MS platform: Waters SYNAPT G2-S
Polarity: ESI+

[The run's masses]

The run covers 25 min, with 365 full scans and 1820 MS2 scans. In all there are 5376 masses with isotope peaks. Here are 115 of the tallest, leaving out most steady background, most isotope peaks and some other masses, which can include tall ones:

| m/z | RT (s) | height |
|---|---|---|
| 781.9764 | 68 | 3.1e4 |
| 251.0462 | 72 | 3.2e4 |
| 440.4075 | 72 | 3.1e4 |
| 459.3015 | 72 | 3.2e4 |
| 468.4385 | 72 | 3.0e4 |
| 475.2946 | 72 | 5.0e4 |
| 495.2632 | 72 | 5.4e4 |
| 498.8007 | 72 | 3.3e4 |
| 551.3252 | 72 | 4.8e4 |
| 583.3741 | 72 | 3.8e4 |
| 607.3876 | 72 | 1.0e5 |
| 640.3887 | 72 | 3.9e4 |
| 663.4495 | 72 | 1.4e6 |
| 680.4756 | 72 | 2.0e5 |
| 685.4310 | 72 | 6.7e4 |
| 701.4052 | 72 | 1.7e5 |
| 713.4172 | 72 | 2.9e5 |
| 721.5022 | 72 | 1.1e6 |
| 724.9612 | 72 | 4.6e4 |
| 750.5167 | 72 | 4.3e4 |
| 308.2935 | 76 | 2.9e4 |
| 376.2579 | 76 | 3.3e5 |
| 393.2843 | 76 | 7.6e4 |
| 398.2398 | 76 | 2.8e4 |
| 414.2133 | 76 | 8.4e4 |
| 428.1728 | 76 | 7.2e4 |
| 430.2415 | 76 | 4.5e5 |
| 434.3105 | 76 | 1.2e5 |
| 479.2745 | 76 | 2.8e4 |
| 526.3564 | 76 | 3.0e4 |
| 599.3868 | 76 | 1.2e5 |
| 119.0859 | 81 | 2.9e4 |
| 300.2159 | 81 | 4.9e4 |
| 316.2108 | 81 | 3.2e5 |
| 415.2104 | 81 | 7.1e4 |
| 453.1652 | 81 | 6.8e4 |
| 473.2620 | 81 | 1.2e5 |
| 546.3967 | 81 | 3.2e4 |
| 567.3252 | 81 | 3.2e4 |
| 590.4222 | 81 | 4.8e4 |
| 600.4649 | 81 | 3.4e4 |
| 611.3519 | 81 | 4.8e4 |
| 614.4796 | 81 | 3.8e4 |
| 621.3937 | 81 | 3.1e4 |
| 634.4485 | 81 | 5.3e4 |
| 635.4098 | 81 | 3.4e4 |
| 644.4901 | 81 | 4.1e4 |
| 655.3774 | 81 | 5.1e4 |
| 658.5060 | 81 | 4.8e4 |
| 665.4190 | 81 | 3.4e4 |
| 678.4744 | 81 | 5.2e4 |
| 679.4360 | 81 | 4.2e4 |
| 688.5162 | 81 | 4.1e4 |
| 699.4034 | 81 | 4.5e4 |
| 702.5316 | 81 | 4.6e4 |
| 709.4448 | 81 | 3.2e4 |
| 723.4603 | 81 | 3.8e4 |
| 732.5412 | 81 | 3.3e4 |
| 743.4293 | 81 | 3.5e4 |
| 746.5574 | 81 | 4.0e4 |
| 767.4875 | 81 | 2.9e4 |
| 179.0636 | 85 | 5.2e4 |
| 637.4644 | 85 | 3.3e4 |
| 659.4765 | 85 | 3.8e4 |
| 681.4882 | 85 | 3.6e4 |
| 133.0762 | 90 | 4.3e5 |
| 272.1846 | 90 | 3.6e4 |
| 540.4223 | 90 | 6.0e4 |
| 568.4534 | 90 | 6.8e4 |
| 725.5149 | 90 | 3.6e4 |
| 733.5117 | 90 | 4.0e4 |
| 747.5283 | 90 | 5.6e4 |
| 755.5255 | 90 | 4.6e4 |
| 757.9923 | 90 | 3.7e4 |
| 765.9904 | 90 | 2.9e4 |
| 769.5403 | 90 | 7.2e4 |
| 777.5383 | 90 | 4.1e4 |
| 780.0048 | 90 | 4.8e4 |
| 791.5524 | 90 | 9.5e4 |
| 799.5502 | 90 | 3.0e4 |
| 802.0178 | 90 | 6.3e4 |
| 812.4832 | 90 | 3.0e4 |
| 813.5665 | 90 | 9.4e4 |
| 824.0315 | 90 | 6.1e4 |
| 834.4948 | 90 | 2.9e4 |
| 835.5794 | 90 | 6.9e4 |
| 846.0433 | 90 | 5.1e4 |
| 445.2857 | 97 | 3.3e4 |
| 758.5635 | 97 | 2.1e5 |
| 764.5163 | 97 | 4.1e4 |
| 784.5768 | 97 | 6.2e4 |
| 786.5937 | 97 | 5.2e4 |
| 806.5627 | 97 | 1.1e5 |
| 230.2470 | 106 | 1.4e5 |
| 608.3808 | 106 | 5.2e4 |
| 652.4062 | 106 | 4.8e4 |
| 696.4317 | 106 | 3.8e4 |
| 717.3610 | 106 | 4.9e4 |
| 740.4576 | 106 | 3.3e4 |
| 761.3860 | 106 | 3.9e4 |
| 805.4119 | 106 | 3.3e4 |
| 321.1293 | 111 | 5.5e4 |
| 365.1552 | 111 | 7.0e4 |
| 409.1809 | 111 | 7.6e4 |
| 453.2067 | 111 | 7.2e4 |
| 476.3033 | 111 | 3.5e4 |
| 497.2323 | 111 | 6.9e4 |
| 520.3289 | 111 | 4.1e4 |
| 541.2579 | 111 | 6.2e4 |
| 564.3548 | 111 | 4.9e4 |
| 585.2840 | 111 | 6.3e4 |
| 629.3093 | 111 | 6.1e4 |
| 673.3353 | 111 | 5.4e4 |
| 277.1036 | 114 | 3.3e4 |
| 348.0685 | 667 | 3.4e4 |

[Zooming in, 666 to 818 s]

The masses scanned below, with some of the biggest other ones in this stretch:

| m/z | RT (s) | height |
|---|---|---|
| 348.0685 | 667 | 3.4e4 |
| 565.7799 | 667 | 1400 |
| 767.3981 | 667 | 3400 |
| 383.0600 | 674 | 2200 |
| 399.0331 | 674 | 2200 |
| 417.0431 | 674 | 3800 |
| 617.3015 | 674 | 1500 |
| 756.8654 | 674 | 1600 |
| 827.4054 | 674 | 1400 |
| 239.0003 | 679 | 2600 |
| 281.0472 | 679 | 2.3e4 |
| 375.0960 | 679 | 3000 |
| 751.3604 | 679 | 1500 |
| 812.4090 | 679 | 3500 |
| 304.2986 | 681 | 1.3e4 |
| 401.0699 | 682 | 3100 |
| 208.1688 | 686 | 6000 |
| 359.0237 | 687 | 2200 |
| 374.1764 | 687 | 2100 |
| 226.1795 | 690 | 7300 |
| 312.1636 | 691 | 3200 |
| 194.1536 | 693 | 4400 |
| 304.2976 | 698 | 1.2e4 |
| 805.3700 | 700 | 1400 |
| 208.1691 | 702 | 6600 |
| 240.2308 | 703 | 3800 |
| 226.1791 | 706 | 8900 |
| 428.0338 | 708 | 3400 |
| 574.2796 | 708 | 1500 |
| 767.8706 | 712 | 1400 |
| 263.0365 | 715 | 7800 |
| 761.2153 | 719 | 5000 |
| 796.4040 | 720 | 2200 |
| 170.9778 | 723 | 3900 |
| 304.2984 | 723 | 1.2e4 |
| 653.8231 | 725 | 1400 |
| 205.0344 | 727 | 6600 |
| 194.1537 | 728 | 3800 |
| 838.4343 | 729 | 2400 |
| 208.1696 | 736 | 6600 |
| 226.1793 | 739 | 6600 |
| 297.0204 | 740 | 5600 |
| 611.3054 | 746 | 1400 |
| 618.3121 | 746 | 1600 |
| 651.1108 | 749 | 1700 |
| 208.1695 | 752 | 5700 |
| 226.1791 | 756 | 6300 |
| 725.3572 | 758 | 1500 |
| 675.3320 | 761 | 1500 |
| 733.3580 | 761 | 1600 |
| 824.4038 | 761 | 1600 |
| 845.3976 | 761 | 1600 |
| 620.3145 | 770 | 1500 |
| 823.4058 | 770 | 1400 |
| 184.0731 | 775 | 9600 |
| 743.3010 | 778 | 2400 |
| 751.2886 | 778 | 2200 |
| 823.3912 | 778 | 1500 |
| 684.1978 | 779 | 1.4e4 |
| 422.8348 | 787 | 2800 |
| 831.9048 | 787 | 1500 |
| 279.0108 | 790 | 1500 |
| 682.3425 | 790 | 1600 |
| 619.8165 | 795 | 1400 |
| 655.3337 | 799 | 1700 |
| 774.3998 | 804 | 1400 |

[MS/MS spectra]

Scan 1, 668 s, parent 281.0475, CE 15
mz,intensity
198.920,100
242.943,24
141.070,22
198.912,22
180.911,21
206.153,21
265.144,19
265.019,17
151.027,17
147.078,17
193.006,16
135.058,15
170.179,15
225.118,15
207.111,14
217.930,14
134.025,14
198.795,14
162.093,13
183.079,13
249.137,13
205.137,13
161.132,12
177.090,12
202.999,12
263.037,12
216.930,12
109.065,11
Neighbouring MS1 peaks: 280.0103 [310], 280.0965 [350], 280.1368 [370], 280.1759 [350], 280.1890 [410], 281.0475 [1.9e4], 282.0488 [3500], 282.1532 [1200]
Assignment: Neutral losses: H2O to 263.037. Fragments with one fitting formula: 141.070 C11H9+. No formula scored well. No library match.

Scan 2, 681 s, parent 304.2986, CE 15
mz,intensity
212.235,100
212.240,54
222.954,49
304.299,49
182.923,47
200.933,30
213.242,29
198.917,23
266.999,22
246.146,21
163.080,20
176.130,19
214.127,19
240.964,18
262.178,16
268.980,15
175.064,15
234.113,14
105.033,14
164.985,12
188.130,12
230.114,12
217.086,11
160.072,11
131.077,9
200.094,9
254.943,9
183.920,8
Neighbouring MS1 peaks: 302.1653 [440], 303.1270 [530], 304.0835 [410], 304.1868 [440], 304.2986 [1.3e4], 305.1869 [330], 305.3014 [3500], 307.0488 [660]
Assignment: Ion formula probably C21H38N+. Some main peaks are unassigned, so the spectrum may be mixed.

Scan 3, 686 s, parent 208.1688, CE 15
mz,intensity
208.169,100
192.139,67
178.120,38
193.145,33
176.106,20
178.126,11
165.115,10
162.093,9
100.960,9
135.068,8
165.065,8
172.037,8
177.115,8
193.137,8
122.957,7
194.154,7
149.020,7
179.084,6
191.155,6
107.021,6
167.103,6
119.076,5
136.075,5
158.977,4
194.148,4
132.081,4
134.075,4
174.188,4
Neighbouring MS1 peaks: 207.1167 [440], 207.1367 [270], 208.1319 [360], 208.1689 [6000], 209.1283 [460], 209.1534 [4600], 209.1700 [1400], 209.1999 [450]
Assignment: Ion formula probably C13H22NO+. This scan alone may not settle the call.

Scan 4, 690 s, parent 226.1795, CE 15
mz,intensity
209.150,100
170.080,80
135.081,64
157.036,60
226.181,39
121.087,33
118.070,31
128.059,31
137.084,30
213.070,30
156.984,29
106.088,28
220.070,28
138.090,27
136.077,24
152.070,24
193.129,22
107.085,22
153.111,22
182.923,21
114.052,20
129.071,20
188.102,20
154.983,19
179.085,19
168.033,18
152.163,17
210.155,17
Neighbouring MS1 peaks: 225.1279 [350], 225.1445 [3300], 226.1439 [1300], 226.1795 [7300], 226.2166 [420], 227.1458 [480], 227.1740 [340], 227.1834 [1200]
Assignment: Ion formula probably C13H24NO2+. Some main peaks are unassigned, so the spectrum may be mixed.

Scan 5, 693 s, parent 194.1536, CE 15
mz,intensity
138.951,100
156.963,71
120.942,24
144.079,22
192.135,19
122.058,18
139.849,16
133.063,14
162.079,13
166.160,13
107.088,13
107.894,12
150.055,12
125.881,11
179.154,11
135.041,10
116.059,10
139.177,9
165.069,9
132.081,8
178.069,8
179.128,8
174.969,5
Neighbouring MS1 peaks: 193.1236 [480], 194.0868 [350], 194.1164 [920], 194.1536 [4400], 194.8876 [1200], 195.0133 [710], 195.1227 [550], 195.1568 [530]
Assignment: Fragments with one fitting formula: 166.160 C11H20N+. No formula scored well. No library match. The spectrum may be mixed.

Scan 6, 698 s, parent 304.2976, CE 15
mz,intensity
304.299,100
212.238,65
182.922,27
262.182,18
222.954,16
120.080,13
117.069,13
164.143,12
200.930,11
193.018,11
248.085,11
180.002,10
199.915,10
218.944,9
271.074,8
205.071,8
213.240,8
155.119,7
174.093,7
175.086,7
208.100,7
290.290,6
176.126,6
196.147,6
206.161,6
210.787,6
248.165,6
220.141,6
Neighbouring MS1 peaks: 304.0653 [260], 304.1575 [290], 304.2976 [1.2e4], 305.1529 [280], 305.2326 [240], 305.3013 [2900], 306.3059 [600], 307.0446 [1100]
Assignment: Ion formula probably C21H38N+. This scan alone may not settle the call.

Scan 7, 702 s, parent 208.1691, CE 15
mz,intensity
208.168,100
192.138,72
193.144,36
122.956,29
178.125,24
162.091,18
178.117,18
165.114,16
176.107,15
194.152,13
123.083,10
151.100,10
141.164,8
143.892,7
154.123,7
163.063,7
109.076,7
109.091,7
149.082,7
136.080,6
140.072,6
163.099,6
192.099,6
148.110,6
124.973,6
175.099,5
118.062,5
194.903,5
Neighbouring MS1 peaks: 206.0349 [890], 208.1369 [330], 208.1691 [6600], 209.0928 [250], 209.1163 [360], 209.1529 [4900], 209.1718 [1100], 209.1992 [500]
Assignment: Ion formula probably C13H22NO+.

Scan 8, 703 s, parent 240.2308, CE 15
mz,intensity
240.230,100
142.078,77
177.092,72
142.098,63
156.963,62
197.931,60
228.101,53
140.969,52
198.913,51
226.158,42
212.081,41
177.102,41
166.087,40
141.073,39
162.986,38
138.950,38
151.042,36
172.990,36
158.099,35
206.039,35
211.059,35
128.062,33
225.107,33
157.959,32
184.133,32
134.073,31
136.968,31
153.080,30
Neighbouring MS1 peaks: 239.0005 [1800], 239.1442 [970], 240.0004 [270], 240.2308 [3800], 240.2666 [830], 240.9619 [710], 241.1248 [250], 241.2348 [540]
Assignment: No formula scored well. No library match. The spectrum may be mixed.

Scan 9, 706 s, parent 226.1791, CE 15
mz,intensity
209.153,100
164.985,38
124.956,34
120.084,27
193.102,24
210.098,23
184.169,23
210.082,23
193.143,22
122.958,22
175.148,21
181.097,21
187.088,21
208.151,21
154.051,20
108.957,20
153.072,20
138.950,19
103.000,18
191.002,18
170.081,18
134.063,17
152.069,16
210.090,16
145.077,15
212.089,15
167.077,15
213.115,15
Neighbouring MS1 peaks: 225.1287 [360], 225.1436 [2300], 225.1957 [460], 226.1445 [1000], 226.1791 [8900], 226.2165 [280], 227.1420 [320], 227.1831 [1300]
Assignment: Neutral losses: NH3 to 209.153, C2H2O to 184.169. Ion formula probably C13H24NO2+. Some main peaks are unassigned, so the spectrum may be mixed.

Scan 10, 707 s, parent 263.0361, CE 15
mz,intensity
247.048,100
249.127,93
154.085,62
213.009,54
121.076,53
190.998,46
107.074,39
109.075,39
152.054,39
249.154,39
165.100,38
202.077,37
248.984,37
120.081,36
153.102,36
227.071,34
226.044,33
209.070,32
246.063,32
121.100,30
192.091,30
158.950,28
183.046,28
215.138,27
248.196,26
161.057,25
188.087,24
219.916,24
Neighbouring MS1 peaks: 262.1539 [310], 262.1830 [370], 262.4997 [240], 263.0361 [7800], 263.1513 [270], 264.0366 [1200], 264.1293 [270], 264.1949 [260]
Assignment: No formula scored well. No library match.

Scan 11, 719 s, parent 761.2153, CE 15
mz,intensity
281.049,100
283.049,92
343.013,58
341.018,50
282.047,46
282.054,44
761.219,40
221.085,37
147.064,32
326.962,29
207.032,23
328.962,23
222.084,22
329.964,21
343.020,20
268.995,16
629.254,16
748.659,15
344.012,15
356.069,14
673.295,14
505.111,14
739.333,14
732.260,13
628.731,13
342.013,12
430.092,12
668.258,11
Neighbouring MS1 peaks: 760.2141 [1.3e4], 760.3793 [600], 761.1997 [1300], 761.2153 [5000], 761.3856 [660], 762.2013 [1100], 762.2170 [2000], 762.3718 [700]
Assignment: Likely siloxane background ion. This scan alone may not settle the call. (p = 0.93) The spectrum may be mixed.

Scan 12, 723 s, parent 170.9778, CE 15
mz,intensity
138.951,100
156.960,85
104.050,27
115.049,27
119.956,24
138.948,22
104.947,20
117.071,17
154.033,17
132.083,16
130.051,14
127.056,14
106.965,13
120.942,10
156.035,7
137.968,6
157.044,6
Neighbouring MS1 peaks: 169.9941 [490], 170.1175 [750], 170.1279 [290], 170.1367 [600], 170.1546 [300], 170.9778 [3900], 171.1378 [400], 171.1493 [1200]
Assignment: Likely inorganic or metal-containing ion. This scan alone may not settle the call. (p = 0.78) The spectrum may be mixed.

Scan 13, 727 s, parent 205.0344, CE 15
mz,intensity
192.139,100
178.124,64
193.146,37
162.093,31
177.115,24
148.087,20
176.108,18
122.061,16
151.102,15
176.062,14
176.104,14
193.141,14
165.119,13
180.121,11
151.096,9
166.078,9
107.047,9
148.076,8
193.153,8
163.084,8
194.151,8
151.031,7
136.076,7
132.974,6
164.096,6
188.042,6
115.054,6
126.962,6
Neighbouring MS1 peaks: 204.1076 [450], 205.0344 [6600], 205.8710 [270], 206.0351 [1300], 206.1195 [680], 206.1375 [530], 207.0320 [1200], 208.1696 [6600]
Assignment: No formula scored well. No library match.

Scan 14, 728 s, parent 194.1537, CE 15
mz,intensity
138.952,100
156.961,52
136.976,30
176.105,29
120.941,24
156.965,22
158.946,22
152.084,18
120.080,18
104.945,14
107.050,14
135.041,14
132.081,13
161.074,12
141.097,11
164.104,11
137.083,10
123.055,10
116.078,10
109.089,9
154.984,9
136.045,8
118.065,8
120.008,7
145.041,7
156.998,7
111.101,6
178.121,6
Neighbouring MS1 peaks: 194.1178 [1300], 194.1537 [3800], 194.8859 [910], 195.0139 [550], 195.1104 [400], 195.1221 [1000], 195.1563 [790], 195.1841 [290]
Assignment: Fragments with one fitting formula: 107.050 C7H7O+. No formula scored well. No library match. The spectrum may be mixed.

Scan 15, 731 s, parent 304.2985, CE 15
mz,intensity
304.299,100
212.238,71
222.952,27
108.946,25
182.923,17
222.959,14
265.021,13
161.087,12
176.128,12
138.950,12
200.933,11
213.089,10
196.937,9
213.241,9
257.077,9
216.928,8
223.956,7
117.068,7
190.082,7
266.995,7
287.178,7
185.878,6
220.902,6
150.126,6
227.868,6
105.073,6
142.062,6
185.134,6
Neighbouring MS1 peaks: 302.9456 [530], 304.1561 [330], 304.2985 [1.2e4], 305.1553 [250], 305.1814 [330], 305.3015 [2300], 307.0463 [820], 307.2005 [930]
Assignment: Likely Benzododecinium, CCCCCCCCCCCC[N+](C)(C)Cc1ccccc1 or a close isomer (C21H38N, [M]+).

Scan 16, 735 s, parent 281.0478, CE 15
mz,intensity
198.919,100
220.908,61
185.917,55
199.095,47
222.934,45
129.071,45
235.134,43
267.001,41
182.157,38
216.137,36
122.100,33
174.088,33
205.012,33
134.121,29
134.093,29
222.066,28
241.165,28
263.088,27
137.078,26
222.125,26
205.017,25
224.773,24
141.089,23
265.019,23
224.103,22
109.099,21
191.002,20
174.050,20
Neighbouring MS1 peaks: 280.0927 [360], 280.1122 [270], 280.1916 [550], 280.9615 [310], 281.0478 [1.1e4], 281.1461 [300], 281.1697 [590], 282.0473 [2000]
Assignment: Fragments with one fitting formula: 129.071 C10H9+. No formula scored well. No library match.

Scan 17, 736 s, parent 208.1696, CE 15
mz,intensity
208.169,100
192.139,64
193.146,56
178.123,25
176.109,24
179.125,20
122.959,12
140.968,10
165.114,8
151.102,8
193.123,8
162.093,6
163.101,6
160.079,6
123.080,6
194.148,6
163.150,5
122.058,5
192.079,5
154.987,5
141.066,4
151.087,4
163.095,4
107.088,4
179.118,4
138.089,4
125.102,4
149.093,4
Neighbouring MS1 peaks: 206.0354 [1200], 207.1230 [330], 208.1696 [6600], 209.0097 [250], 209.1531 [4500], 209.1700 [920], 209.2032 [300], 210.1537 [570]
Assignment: Ion formula probably C13H22NO+. This scan alone may not settle the call. (p = 0.82)

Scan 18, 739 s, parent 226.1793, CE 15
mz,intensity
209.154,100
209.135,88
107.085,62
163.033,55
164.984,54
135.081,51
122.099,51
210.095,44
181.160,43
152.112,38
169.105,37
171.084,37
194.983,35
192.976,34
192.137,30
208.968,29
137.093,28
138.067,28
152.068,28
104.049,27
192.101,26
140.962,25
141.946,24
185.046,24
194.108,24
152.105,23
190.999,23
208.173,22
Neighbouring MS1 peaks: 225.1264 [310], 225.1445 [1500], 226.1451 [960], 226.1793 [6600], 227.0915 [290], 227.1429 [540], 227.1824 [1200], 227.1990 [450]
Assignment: Neutral losses: NH3 to 209.154, CH3NO to 181.160. Ion formula C13H24NO2+; adduct and structure open. Some main peaks are unassigned, so the spectrum may be mixed.

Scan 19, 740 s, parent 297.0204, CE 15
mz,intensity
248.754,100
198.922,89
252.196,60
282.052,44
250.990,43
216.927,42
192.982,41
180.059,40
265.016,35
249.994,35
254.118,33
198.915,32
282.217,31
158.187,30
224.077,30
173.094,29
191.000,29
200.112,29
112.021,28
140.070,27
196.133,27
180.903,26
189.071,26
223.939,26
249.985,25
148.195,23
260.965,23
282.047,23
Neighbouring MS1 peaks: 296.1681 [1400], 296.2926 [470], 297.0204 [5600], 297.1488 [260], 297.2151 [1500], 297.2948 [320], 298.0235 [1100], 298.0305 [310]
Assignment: No formula scored well. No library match. The spectrum may be mixed.

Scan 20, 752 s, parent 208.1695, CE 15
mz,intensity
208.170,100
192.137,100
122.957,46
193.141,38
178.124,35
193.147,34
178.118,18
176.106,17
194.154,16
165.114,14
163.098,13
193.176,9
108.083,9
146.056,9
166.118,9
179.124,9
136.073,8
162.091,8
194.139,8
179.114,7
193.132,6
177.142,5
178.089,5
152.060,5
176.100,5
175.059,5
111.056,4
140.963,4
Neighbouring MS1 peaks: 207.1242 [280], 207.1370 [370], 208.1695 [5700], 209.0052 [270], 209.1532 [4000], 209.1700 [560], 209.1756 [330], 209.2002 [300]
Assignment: Ion formula C13H22NO+; adduct and structure open. This scan alone may not settle the call.

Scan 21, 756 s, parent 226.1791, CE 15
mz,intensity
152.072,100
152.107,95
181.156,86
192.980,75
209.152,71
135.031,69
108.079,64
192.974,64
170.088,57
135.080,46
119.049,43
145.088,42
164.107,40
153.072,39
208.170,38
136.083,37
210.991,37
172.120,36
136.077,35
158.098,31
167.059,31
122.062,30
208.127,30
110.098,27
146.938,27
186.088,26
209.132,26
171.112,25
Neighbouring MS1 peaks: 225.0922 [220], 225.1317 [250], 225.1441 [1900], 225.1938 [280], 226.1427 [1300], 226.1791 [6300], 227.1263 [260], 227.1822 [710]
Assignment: Neutral losses: NH3 to 209.152, H2O to 208.170. Ion formula probably C13H24NO2+. Some main peaks are unassigned, so the spectrum may be mixed.

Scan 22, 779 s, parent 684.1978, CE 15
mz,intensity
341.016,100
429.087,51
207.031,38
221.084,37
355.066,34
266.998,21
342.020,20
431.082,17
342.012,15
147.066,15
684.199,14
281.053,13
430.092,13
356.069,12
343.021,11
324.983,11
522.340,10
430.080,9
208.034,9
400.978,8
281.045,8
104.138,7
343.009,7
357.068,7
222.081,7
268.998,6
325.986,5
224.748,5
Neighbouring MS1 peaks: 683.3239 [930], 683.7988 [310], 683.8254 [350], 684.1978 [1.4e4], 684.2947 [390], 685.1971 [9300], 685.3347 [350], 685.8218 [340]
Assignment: Likely siloxane background ion. This scan alone may not settle the call. (p = 0.93)

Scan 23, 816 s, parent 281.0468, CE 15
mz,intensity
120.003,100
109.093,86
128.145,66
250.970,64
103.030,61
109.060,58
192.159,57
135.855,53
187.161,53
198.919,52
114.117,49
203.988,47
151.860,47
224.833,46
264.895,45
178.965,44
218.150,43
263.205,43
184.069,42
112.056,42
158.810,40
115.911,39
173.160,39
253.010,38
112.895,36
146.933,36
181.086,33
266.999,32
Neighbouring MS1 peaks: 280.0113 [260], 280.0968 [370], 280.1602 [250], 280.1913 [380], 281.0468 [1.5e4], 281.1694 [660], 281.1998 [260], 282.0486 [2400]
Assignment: No formula scored well. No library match.

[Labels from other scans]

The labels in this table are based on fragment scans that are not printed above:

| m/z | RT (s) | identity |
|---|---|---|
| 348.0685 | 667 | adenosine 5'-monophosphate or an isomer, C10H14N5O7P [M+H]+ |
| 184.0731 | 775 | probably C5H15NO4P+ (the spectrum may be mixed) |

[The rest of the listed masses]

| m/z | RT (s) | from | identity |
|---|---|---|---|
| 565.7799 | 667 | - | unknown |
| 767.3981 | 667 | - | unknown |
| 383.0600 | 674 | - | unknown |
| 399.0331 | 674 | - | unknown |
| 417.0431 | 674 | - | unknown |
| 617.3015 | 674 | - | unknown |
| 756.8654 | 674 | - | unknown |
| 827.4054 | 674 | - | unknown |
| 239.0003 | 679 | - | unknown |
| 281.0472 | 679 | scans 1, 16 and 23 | unknown |
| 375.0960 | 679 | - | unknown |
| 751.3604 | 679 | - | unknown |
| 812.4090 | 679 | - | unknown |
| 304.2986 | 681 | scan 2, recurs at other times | tentatively C21H38N+ (the spectrum may be mixed) (perhaps background, or a peak's tail) |
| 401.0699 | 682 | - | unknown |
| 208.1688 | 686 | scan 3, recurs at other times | tentatively C13H22NO+ (perhaps background, or a peak's tail) |
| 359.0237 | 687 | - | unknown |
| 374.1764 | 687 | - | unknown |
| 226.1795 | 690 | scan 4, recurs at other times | tentatively C13H24NO2+ (the spectrum may be mixed) (perhaps background, or a peak's tail) |
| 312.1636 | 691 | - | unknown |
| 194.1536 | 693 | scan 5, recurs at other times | unknown (perhaps background, or a peak's tail) |
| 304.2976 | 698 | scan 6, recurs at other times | tentatively C21H38N+ (perhaps background, or a peak's tail) |
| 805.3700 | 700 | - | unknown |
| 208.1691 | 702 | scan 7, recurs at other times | tentatively C13H22NO+ (perhaps background, or a peak's tail) |
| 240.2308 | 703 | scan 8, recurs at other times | unknown (perhaps background, or a peak's tail) |
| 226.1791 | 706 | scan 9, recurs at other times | tentatively C13H24NO2+ (the spectrum may be mixed) (perhaps background, or a peak's tail) |
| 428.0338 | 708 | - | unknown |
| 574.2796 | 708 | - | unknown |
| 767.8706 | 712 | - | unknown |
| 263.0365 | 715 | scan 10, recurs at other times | unknown (perhaps background, or a peak's tail) |
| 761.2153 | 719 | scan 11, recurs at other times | probably a siloxane background ion (perhaps background, or a peak's tail) |
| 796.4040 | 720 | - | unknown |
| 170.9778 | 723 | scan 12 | probably an inorganic or metal-containing ion |
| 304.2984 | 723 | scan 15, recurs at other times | likely Benzododecinium or an isomer, C21H38N [M]+, usually a lab contaminant (perhaps background, or a peak's tail) |
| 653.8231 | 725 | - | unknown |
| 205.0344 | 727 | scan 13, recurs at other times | unknown (perhaps background, or a peak's tail) |
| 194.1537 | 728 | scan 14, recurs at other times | unknown (perhaps background, or a peak's tail) |
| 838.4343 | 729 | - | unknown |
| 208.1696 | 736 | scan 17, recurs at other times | tentatively C13H22NO+ (perhaps background, or a peak's tail) |
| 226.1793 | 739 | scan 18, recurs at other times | probably C13H24NO2+ (the spectrum may be mixed) (perhaps background, or a peak's tail) |
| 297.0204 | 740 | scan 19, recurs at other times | unknown (perhaps background, or a peak's tail) |
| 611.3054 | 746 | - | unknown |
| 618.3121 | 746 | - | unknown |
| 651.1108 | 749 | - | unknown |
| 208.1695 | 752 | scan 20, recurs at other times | probably C13H22NO+ (perhaps background, or a peak's tail) |
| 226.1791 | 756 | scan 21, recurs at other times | tentatively C13H24NO2+ (the spectrum may be mixed) (perhaps background, or a peak's tail) |
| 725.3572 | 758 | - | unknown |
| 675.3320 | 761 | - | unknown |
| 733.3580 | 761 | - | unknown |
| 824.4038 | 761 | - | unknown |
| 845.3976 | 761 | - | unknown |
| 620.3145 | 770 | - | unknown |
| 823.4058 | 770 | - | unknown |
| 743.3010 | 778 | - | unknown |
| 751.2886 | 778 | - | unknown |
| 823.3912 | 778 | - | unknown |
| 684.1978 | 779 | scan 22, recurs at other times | probably a siloxane background ion (perhaps background, or a peak's tail) |
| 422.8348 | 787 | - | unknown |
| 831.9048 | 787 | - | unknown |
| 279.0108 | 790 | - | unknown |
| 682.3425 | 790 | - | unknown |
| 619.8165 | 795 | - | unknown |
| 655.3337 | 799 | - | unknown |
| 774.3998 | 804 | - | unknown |